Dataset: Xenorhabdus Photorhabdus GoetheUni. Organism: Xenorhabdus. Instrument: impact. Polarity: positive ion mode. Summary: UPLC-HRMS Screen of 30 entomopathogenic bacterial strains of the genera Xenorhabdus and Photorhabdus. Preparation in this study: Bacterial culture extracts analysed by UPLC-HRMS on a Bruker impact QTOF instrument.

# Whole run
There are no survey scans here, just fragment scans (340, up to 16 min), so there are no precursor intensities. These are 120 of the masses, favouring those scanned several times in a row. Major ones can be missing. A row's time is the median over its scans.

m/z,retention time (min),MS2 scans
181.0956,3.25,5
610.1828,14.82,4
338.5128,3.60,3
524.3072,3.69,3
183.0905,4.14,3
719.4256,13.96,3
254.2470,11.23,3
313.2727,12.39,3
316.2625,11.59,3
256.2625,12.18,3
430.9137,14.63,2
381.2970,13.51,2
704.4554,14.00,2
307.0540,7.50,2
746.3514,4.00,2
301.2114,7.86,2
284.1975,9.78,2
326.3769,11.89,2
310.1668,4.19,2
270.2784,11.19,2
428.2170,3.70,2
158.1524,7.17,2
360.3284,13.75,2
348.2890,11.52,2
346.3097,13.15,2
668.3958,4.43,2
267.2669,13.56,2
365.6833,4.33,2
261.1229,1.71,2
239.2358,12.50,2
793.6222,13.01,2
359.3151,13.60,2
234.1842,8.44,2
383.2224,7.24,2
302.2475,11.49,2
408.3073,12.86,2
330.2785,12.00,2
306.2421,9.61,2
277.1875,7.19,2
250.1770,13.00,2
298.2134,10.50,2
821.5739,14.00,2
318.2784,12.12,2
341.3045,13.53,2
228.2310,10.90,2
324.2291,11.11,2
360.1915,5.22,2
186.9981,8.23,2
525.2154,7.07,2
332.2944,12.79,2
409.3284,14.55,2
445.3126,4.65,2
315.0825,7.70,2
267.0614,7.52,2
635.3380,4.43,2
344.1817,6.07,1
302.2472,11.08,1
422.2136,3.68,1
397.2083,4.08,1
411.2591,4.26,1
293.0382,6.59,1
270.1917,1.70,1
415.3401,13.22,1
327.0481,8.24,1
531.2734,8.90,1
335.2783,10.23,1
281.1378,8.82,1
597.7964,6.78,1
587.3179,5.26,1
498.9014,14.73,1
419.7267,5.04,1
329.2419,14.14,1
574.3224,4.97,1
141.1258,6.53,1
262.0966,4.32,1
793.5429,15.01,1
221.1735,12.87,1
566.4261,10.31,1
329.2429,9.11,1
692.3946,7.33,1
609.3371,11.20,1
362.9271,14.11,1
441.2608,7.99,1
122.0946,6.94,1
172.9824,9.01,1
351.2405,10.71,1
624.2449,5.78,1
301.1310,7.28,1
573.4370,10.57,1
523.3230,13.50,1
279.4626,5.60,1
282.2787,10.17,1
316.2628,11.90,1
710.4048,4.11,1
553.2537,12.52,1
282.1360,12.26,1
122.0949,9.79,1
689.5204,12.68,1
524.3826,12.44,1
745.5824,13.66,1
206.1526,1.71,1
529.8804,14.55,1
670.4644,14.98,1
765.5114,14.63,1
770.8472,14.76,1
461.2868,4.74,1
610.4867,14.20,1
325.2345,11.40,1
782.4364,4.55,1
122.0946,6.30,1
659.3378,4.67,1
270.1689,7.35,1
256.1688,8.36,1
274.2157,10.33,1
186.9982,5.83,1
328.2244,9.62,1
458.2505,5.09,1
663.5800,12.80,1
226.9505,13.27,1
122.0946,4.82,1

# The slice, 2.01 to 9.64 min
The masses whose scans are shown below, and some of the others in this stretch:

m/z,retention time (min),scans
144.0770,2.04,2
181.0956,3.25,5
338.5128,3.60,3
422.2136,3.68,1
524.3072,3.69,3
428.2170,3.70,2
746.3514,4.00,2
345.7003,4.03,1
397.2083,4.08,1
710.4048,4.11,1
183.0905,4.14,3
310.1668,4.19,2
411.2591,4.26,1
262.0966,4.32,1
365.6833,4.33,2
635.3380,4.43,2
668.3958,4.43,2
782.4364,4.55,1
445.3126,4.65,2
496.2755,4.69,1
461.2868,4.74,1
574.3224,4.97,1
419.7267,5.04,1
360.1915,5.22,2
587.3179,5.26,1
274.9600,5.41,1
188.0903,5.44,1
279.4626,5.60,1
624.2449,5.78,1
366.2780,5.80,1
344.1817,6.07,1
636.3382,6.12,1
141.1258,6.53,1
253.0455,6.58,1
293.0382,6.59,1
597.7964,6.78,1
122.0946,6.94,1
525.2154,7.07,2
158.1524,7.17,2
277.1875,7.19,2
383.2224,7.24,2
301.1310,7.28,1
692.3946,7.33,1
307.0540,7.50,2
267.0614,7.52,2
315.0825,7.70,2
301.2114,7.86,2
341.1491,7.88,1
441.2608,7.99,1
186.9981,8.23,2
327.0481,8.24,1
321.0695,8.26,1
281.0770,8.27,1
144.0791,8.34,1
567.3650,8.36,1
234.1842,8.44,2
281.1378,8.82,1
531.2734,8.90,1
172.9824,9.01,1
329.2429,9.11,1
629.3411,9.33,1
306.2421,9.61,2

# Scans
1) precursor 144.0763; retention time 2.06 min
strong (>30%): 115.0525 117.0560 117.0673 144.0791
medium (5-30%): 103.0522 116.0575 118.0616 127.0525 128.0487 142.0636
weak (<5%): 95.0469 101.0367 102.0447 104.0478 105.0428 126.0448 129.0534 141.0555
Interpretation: Unknown.

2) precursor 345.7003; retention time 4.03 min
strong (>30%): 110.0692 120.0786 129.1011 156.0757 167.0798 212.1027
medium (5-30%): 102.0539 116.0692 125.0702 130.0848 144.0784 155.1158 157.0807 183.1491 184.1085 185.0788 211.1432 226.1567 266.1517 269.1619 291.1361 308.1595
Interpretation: By mass alone: 129.1011 C6H13N2O+, 125.0702 C6H9N2O+, 116.0692 C5H10NO2+, 102.0539 C4H8NO2+.

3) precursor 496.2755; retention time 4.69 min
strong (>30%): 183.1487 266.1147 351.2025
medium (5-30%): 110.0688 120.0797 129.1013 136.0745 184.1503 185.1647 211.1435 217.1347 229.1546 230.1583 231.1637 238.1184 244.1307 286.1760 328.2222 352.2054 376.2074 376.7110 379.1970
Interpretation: Ion C23H38N5O7+, likely [M+H]+ of C23H37N5O7; structure open. Likely class: Polypeptides.
Fragment ions:
- m/z 120.0797 C8H10N+
- m/z 129.1013 C6H13N2O+
- m/z 136.0745 C8H10NO+
- m/z 229.1546 C14H19N3+•
- m/z 230.1583 C9H20N5O2+
- m/z 244.1307 C15H18NO2+
- m/z 266.1147 C17H16NO2+
- m/z 351.2025 C22H27N2O2+
- m/z 376.2074 C21H30NO5+
Chance of each structure for C23H37N5O7 [M+H]+:
- CCC(C)C(NC(=O)C1CCCN1C(=O)CNC(=O)C1CCC(=O)N1)C(=O)NC(C(=O)O)C(C)C (in silico), p=0.15
- CC(C)CC(NC(=O)C1CCCN1C(=O)CNC(=O)C1CCC(=O)N1)C(=O)NC(C(=O)O)C(C)C (in silico), p=0.04
- none of these, p=0.81

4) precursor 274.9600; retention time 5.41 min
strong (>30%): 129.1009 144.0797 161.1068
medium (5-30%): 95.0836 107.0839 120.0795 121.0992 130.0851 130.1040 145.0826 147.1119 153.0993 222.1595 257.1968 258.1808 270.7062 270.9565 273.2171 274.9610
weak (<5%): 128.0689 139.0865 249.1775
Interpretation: Unassigned.

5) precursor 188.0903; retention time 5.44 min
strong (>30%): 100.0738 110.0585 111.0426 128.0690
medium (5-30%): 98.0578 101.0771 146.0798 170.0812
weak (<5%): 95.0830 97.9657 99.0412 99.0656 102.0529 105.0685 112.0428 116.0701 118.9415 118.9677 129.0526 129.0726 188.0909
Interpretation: The ion is C8H14NO4+.
Fragment ions:
- m/z 100.0738 C5H10NO+ loss of C3H4O3
- m/z 110.0585 C6H8NO+ loss of C2H6O3
- m/z 111.0426 C6H7O2+ loss of C2H7NO2
- m/z 128.0690 C6H10NO2+ loss of C2H4O2
- m/z 146.0798 C6H12NO3+ loss of C2H2O
- m/z 188.0909 C8H14NO4+ precursor

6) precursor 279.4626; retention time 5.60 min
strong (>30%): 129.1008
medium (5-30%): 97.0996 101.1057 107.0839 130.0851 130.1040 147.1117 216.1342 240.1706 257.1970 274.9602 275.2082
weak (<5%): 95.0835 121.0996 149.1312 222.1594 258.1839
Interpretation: No annotation.

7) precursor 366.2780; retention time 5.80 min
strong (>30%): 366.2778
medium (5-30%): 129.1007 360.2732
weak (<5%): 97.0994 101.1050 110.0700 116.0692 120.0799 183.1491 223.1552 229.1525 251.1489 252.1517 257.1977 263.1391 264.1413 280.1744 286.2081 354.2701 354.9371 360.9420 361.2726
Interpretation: By mass alone: 120.0799 C8H10N+, 116.0692 C5H10NO2+, 110.0700 C5H8N3+. Commonly read as 110.0700 (histidine immonium), though other structures fit.

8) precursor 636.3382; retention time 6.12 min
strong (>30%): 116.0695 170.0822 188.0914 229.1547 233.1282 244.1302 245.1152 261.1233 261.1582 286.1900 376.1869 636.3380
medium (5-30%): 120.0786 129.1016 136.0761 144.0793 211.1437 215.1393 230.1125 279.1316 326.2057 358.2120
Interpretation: By mass alone: 144.0793 C10H10N+, 129.1016 C6H13N2O+, 116.0695 C5H10NO2+.

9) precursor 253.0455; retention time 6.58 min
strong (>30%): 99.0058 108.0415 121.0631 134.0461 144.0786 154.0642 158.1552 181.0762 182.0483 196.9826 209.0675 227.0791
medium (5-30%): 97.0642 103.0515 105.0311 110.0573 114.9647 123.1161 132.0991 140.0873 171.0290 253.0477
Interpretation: Losses from the precursor: C4H8 to 196.9826. By mass alone: 97.0642 C6H9O+.

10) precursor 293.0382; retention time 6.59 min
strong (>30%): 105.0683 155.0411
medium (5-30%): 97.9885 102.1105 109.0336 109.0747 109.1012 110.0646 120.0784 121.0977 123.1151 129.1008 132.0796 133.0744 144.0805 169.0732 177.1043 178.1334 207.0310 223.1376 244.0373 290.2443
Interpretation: By mass alone: 109.0747 C6H9N2+.

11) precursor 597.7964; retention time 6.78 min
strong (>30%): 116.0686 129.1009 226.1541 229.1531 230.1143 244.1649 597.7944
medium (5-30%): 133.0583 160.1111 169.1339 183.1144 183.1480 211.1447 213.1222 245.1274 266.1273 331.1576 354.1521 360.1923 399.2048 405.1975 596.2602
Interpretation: By mass alone: 160.1111 C11H14N+, 129.1009 C6H13N2O+.

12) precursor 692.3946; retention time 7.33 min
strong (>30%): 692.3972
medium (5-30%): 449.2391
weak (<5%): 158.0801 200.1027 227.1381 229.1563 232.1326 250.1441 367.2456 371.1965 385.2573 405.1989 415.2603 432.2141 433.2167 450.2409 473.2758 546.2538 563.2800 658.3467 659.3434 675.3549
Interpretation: C33H53N7O9, [M+H]+: prexenocoumacin A or an isomer (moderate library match). CC(C)CCCC(=O)NC(CC(N)=O)C(=O)NC(CCCN=C(N)N)C(O)C(O)C(=O)NC(CC(C)C)C1Cc2cccc(O)c2C(=O)O1.
Fragment ions:
- m/z 229.1563 C16H21O+
- m/z 250.1441 C17H18N2+•
- m/z 371.1965 C26H27O2+
- m/z 432.2141 C16H30N7O7+
- m/z 473.2758 C30H37N2O3+
- m/z 546.2538 C28H38N2O9+•
- m/z 563.2800 C31H39N4O6+
- m/z 658.3467 C32H48N7O8+
- m/z 659.3434 C33H49N5O9+•
- m/z 692.3972 C33H54N7O9+ precursor

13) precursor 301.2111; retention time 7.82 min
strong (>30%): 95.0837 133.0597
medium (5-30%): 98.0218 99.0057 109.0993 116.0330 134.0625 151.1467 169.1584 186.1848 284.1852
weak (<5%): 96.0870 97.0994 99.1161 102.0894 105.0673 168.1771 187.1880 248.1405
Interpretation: Ion C15H29N2O4+, likely [M+H]+ of C15H28N2O4; structure open. Likely class: Carboxylic acids and derivatives. This scan alone may not settle the call.
Fragment ions:
- m/z 95.0837 C7H11+
- m/z 98.0218 C4H4NO2+
- m/z 109.0993 C8H13+
- m/z 116.0330 C4H6NO3+
- m/z 133.0597 C4H9N2O3+
- m/z 151.1467 C11H19+

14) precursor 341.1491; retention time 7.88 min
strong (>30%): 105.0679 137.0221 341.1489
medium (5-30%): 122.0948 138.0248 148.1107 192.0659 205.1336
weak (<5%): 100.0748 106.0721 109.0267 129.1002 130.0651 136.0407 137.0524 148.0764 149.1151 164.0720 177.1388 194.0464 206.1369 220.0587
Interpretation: Ion C19H21N2O4+, likely [M+H]+ of C19H20N2O4; structure open. Likely class: Carboxylic acids and derivatives.
Fragment ions:
- m/z 105.0679 C8H9+
- m/z 122.0948 C8H12N+
- m/z 137.0221 C7H5O3+
- m/z 148.1107 C10H14N+
- m/z 192.0659 C13H8N2+•
- m/z 341.1489 C19H21N2O4+ precursor

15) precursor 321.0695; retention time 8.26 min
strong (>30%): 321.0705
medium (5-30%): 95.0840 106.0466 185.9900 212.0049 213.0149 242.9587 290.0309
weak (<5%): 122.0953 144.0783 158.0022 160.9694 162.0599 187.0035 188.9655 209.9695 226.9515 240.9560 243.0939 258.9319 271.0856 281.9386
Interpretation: By mass alone: 95.0840 C7H11+.

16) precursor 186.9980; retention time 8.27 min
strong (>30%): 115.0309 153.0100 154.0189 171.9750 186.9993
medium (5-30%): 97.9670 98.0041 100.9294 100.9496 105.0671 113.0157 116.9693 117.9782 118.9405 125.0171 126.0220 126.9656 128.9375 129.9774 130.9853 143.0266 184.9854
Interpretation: Losses from the precursor: H2S to 153.0100.

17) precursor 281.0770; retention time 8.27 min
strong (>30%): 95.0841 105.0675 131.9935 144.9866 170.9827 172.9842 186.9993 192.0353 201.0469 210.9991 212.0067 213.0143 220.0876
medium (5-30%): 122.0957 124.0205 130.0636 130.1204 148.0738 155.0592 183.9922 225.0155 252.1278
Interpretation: Losses from the precursor: C5H8 to 213.0143. By mass alone: 130.0636 C9H8N+, 122.0957 C8H12N+, 95.0841 C7H11+. Commonly read as 130.0636 (indole methylene), though other structures fit.

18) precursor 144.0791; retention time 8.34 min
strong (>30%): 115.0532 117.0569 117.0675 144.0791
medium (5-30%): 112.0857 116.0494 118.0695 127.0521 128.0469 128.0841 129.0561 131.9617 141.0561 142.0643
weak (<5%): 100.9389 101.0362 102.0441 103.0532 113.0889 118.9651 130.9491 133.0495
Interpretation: Losses from the precursor: NH3 to 127.0521, HCN to 117.0675. By mass alone: 142.0643 C10H8N+, 115.0532 C9H7+.

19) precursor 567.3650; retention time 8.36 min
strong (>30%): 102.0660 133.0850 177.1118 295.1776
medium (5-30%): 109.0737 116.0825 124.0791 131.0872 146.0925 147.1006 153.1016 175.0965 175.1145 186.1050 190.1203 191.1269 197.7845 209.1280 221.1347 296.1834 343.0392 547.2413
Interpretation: By mass alone: 147.1006 C7H15O3+, 133.0850 C6H13O3+. Commonly read as 133.0850 (polyethylene glycol unit), though other structures fit.

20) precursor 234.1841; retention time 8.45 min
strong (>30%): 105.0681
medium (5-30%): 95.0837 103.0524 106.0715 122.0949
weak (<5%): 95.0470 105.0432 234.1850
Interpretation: The ion is C15H24NO+.
Fragment ions:
- m/z 95.0837 C7H11+
- m/z 103.0524 C8H7+
- m/z 105.0681 C8H9+
- m/z 122.0949 C8H12N+
- m/z 234.1850 C15H24NO+ precursor

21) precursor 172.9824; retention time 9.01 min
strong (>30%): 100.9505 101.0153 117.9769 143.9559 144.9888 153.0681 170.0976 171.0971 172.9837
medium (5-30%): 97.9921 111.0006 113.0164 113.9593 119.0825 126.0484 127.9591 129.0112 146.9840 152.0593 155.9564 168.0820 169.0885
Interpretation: Losses from the precursor: CH3NO to 127.9591.

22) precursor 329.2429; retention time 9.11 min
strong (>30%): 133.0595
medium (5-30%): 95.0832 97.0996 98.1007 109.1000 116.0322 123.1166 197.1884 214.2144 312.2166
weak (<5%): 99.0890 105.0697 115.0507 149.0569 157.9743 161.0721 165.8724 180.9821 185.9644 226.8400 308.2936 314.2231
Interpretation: Ion C17H33N2O4+, likely [M+H]+ of C17H32N2O4; structure open. Likely class: Carboxylic acids and derivatives. This scan alone may not settle the call.
Fragment ions:
- m/z 97.0996 C7H13+
- m/z 109.1000 C8H13+
- m/z 116.0322 C4H6NO3+
- m/z 123.1166 C9H15+
- m/z 133.0595 C4H9N2O3+
- m/z 197.1884 C13H25O+
- m/z 214.2144 C13H28NO+

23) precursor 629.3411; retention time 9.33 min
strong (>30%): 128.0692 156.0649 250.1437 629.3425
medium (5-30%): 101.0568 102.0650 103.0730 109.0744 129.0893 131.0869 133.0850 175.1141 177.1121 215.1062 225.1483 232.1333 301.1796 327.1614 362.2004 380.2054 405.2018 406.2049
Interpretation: By mass alone: 133.0850 C6H13O3+, 128.0692 C6H10NO2+, 109.0744 C6H9N2+, 102.0650 C3H8N3O+. Commonly read as 133.0850 (polyethylene glycol unit), though other structures fit.

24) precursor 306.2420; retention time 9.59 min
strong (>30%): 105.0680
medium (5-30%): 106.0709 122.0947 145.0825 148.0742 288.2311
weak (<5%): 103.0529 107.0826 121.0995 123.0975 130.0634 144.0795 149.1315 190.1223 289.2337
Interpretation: The ion is C19H32NO2+. This scan alone may not settle the call.
Fragment ions:
- m/z 105.0680 C8H9+
- m/z 122.0947 C8H12N+
- m/z 144.0795 C10H10N+
- m/z 148.0742 C9H10NO+

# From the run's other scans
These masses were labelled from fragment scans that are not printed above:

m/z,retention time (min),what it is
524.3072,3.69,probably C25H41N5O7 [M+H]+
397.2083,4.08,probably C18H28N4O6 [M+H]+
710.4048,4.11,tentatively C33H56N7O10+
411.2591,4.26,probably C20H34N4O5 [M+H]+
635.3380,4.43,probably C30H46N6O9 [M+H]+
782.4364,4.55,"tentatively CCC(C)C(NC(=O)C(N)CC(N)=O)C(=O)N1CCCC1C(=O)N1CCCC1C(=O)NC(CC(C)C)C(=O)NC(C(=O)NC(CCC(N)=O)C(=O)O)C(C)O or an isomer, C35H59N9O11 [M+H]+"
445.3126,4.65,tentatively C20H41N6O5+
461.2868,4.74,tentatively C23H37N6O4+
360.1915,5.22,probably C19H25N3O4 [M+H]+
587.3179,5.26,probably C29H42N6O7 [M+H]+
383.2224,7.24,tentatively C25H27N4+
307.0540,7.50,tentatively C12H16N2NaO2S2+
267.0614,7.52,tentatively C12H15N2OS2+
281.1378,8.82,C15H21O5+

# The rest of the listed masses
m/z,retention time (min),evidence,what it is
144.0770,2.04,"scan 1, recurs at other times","unassigned (perhaps background, or a peak's tail)"
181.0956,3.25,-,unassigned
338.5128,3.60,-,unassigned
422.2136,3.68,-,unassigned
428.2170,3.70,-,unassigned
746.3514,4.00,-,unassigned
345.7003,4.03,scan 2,unassigned
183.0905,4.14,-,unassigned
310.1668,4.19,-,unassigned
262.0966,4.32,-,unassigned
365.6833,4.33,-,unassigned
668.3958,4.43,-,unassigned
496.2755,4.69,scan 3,probably C23H37N5O7 [M+H]+
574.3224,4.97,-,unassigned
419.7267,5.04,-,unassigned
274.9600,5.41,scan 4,unassigned
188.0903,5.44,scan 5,C8H14NO4+
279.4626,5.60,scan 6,unassigned
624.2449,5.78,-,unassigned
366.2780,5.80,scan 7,unassigned
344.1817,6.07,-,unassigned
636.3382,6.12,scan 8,unassigned
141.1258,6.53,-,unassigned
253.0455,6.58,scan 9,unassigned
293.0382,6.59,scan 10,unassigned
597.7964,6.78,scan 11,unassigned
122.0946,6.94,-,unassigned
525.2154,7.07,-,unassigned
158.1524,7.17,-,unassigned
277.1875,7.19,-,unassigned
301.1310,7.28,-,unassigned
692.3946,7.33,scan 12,"tentatively prexenocoumacin A or an isomer, C33H53N7O9 [M+H]+"
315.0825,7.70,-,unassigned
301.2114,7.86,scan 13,probably C15H28N2O4 [M+H]+
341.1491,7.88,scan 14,probably C19H20N2O4 [M+H]+
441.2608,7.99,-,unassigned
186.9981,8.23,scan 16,unassigned
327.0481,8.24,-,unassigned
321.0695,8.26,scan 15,unassigned
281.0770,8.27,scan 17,unassigned
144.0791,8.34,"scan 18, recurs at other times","unassigned (perhaps background, or a peak's tail)"
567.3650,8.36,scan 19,unassigned
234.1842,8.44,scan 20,C15H24NO+
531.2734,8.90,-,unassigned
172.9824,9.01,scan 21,unassigned
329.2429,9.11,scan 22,probably C17H32N2O4 [M+H]+
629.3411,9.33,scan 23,unassigned
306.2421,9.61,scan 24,probably C19H32NO2+